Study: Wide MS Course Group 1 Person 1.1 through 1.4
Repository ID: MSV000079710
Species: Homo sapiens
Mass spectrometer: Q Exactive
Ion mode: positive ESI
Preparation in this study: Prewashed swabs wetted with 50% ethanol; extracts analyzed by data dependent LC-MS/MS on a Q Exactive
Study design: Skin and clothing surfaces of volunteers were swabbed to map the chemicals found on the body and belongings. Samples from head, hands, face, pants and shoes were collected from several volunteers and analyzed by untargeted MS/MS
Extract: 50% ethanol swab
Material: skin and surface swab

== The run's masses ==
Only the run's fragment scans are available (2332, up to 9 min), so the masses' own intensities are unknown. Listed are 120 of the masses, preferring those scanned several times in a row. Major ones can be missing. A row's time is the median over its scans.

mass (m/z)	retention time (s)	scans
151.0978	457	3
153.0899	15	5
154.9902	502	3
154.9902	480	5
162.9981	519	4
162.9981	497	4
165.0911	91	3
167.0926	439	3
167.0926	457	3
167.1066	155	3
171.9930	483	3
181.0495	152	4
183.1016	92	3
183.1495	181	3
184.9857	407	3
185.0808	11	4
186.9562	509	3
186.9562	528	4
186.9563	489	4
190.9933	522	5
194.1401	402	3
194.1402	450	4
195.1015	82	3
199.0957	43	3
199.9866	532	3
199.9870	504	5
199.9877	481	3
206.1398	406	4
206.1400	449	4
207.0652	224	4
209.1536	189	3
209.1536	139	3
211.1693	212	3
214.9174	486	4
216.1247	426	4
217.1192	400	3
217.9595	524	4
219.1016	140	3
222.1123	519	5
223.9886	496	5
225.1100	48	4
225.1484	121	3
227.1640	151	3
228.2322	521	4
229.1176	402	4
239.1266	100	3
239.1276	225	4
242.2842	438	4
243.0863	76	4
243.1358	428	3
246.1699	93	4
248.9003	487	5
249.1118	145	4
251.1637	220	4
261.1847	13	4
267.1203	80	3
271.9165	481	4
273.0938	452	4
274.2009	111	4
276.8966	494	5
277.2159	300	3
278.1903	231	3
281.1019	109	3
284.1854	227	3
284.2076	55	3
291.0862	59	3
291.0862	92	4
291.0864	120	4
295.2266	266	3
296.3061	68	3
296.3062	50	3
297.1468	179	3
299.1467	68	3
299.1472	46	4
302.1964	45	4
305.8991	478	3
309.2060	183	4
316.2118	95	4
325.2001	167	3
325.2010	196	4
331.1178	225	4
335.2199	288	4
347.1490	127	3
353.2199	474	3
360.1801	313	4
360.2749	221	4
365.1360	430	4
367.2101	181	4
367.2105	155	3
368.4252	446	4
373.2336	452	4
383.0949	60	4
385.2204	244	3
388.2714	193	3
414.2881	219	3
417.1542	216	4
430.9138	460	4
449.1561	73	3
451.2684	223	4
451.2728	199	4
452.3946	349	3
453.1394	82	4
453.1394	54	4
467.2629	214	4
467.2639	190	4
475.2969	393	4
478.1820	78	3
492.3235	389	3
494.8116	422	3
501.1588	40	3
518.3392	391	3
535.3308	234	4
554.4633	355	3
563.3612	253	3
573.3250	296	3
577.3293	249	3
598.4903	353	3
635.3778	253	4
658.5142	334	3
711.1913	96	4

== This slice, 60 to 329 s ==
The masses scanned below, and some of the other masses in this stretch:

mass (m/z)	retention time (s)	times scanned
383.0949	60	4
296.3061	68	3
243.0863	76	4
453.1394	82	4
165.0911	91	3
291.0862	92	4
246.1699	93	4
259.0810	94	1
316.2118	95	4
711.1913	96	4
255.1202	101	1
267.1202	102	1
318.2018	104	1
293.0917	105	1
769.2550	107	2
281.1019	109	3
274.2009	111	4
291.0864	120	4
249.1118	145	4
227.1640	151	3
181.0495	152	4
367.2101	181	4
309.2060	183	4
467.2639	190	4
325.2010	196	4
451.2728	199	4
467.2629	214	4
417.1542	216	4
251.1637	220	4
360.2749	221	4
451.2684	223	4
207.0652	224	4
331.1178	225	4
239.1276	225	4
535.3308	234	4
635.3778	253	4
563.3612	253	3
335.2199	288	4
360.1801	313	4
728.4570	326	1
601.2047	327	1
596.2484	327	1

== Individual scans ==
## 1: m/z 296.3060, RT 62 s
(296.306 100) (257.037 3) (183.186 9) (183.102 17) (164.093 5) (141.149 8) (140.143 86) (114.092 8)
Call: Ion formula C18H38N3+; adduct and structure open.
Peaks:
- 296.306 C18H38N3+ (precursor)
- 183.186 C11H23N2+
- 140.143 C9H18N+

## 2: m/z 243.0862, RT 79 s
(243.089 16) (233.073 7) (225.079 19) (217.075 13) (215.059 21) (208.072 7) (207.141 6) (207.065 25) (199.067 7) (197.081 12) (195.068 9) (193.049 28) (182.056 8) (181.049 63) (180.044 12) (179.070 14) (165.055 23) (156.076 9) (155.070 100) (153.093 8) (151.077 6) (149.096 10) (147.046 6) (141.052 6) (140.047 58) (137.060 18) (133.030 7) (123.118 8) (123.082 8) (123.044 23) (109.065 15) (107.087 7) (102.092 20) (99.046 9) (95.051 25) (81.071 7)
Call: Likely formula C11H14O6 ([M+H]+, ion C11H15O6+). Class: Organooxygen compounds.
Chance of each structure for C11H14O6 [M+H]+:
- 0.48 2,3-dihydroxy-1-(4-hydroxy-3,5-dimethoxyphenyl)propan-1-one, COc1cc(C(=O)C(O)CO)cc(OC)c1O
- 0.04 methyl 2-hydroxy-2-(4-hydroxy-3,5-dimethoxyphenyl)acetate, COC(=O)C(O)c1cc(OC)c(O)c(OC)c1
- 0.48 something else
Peaks:
- 243.089 C11H15O6+ (precursor)
- 207.065 C11H11O4+
- 197.081 C10H13O4+
- 193.049 C10H9O4+
- 181.049 C9H9O4+
- 179.070 C10H11O3+
- 165.055 C9H9O3+
- 155.070 C8H11O3+
- 140.047 C7H8O3+•
- 137.060 C8H9O2+
- 123.044 C7H7O2+
- 109.065 C7H9O+

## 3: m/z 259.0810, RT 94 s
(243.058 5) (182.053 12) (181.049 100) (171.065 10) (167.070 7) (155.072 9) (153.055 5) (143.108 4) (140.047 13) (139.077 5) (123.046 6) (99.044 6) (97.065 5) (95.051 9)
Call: Likely formula C11H14O7 ([M+H]+, ion C11H15O7+). Class: Benzene and substituted derivatives.
Peaks:
- 181.049 C9H9O4+
- 171.065 C8H11O4+
- 167.070 C9H11O3+
- 153.055 C8H9O3+
- 140.047 C7H8O3+•
- 99.044 C5H7O2+
- 97.065 C6H9O+

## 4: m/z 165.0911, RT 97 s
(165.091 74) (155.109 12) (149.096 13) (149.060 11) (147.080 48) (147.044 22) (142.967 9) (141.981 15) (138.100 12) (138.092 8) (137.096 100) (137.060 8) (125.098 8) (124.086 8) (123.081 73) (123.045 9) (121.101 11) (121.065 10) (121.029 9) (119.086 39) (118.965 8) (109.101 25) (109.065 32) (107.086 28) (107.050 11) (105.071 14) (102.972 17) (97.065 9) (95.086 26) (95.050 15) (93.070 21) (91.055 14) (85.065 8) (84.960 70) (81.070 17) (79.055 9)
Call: Ion formula C10H13O2+; adduct and structure open.
Peaks:
- 165.091 C10H13O2+ (precursor)
- 149.060 C9H9O2+
- 147.080 C10H11O+
- 137.096 C9H13O+
- 137.060 C8H9O2+
- 123.045 C7H7O2+
- 121.065 C8H9O+
- 121.029 C7H5O2+
- 119.086 C9H11+
- 109.101 C8H13+
- 109.065 C7H9O+
- 107.086 C8H11+
- 107.050 C7H7O+
- 97.065 C6H9O+
- 95.086 C7H11+
- 95.050 C6H7O+
- 93.070 C7H9+
- 91.055 C7H7+
- 85.065 C5H9O+
- 81.070 C6H9+
- 79.055 C6H7+

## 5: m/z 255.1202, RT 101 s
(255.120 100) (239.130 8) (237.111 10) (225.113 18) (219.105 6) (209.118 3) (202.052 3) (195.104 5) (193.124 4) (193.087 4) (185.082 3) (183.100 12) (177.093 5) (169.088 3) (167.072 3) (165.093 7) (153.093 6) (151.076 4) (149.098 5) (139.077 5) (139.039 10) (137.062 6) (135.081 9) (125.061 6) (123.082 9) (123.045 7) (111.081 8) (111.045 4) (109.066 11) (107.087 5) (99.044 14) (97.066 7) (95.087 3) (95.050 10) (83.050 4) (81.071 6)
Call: Ion formula probably C11H20NaO5+. The call may need more than this one scan.

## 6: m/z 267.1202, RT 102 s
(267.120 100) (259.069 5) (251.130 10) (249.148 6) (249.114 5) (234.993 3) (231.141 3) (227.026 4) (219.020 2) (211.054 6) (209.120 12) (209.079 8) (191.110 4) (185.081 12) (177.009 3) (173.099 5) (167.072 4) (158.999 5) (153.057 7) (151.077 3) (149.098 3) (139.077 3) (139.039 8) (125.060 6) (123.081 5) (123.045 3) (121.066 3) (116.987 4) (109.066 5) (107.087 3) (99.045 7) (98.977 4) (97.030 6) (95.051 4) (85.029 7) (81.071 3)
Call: Ion formula probably C12H20NaO5+. The call may need more than this one scan.

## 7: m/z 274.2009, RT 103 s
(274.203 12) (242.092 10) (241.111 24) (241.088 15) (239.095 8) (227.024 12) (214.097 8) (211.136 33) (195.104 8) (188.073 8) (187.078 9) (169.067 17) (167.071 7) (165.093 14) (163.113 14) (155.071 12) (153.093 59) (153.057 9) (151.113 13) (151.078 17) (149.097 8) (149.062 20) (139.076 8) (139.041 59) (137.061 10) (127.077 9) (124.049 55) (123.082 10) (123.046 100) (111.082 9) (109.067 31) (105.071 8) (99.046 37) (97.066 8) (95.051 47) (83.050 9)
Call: Ion formula probably C14H28NO4+. A better scan would help confirm this. Much of the strong signal is not assigned to this ion.

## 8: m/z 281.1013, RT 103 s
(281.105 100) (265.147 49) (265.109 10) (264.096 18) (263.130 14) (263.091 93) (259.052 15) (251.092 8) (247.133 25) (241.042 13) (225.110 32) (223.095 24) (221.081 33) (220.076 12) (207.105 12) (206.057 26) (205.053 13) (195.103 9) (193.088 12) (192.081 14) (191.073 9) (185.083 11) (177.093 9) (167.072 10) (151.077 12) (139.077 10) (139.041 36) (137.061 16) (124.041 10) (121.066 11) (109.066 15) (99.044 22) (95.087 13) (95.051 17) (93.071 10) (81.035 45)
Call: Ion formula C14H17O6+; adduct and structure open. A better scan would help confirm this.

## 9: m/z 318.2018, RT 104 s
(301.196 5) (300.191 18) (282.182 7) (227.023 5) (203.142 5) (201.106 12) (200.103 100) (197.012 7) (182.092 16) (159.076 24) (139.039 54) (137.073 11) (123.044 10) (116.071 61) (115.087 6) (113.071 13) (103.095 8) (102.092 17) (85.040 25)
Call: Likely formula C14H27N3O5 ([M+H]+, ion C14H28N3O5+). A better scan would help confirm this.
Peaks:
- 300.191 C14H26N3O4+
- 282.182 C14H24N3O3+
- 200.103 C8H14N3O3+
- 159.076 C6H11N2O3+
- 139.039 C7H7O3+
- 123.044 C7H7O2+
- 116.071 C5H10NO2+
- 115.087 C5H11N2O+
- 113.071 C5H9N2O+
- 102.092 C5H12NO+
- 85.040 C3H5N2O+

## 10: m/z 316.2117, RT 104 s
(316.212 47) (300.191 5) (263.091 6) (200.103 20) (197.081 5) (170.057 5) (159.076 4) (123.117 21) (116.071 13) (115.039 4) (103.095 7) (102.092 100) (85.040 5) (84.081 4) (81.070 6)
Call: Likely formula C16H29NO5 ([M+H]+, ion C16H30NO5+).
Chance of each structure for C16H29NO5 [M+H]+:
- 0.13 COC(=O)CCC(=O)OCCN1C(C)(C)CC(O)CC1(C)C
- 0.87 something else
Peaks:
- 316.212 C16H30NO5+ (precursor)
- 123.117 C9H15+
- 116.071 C5H10NO2+
- 115.039 C5H7O3+
- 102.092 C5H12NO+
- 84.081 C5H10N+
- 81.070 C6H9+

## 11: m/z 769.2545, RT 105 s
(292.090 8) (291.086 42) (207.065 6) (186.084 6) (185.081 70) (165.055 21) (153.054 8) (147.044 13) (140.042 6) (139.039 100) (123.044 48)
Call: Ion formula probably C35H45O19+.
Peaks:
- 291.086 C15H15O6+
- 207.065 C11H11O4+
- 185.081 C9H13O4+
- 165.055 C9H9O3+
- 153.054 C8H9O3+
- 147.044 C9H7O2+
- 139.039 C7H7O3+
- 123.044 C7H7O2+

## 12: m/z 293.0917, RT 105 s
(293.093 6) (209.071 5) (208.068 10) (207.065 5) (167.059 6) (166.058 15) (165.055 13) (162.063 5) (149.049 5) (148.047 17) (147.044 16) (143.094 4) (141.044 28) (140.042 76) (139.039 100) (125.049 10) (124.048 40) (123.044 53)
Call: Small ions: 139.039 C7H7O3+, 123.044 C7H7O2+.

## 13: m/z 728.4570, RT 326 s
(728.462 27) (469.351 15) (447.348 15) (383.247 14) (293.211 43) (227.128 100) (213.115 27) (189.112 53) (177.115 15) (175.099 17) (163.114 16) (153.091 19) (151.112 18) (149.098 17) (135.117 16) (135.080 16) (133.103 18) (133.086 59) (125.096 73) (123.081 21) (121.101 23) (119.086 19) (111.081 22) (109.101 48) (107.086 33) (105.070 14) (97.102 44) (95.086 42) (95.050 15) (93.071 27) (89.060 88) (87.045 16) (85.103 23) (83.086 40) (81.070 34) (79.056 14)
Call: Ion formula probably C38H66NO12+.
Peaks:
- 728.462 C38H66NO12+ (precursor)
- 469.351 C27H49O6+
- 447.348 C28H47O4+
- 383.247 C24H33NO3+•
- 293.211 C18H29O3+
- 227.128 C12H19O4+
- 213.115 C14H15NO+•
- 189.112 C9H17O4+
- 177.115 C11H15NO+•
- 175.099 C11H13NO+•
- 153.091 C9H13O2+
- 151.112 C10H15O+
- 135.117 C10H15+
- 133.086 C6H13O3+
- 119.086 C9H11+
- 111.081 C7H11O+
- 109.101 C8H13+
- 107.086 C8H11+
- 105.070 C8H9+
- 97.102 C7H13+
- 95.086 C7H11+
- 95.050 C6H7O+
- 89.060 C4H9O2+
- 83.086 C6H11+
- 81.070 C6H9+

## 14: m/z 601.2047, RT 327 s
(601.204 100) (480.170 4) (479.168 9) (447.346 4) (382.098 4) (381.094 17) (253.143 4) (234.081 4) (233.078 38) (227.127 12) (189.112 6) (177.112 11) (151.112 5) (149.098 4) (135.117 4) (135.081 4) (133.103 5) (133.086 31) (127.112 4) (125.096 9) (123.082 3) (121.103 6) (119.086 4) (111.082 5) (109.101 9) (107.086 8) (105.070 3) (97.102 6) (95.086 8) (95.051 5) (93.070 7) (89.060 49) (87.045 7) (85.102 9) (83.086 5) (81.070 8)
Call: Small ions: 151.112 C10H15O+, 135.117 C10H15+, 133.086 C6H13O3+, 127.112 C8H15O+, 119.086 C9H11+, 109.101 C8H13+, 107.086 C8H11+, 105.070 C8H9+, 97.102 C7H13+, 95.086 C7H11+, 93.070 C7H9+, 89.060 C4H9O2+, 85.102 C6H13+, 83.086 C6H11+, 81.070 C6H9+. Often a marker: 133.086 (polyethylene glycol unit), 89.060 (polyethylene glycol unit); isomers are possible.

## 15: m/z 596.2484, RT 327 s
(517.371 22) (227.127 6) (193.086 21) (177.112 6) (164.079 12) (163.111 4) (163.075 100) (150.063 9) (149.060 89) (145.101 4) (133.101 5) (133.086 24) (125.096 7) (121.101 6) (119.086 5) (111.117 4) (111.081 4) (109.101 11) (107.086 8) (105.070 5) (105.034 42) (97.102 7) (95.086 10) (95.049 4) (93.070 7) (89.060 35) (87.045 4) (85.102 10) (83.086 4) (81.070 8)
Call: Ion formula probably C32H38NO10+. The call may need more than this one scan.
Peaks:
- 227.127 C12H19O4+
- 193.086 C11H13O3+
- 177.112 C8H17O4+
- 163.111 C11H15O+
- 163.075 C10H11O2+
- 149.060 C9H9O2+
- 145.101 C11H13+
- 133.101 C10H13+
- 133.086 C6H13O3+
- 119.086 C9H11+
- 111.117 C8H15+
- 111.081 C7H11O+
- 109.101 C8H13+
- 107.086 C8H11+
- 105.070 C8H9+
- 105.034 C7H5O+
- 97.102 C7H13+
- 95.086 C7H11+
- 95.049 C6H7O+
- 93.070 C7H9+
- 89.060 C4H9O2+
- 87.045 C4H7O2+
- 85.102 C6H13+
- 83.086 C6H11+
- 81.070 C6H9+

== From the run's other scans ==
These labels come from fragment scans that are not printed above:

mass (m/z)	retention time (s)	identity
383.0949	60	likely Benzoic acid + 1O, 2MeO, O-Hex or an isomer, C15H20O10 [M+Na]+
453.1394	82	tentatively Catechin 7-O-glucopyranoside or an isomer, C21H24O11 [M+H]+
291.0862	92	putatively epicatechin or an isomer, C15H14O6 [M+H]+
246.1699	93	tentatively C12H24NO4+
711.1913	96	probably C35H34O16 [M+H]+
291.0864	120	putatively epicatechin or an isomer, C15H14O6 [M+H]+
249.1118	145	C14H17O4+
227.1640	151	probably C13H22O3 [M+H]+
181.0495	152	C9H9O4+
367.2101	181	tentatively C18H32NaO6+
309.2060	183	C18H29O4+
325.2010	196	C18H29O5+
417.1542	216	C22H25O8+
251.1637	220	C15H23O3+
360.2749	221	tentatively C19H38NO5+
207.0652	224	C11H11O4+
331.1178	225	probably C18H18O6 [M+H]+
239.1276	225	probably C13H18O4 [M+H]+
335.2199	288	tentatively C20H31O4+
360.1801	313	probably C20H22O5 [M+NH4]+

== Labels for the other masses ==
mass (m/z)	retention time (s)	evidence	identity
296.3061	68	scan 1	C18H38N3+
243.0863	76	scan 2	probably C11H14O6 [M+H]+
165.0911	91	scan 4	C10H13O2+
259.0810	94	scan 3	probably C11H14O7 [M+H]+
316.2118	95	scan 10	probably C16H29NO5 [M+H]+
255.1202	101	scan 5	tentatively C11H20NaO5+
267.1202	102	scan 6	tentatively C12H20NaO5+
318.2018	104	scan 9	probably C14H27N3O5 [M+H]+
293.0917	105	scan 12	unknown
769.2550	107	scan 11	tentatively C35H45O19+
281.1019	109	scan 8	probably C14H17O6+
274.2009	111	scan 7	tentatively C14H28NO4+ (the spectrum may be mixed)
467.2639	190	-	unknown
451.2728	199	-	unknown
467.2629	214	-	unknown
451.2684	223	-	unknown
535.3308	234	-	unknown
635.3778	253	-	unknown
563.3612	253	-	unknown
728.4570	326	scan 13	tentatively C38H66NO12+
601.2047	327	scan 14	unknown
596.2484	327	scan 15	tentatively C32H38NO10+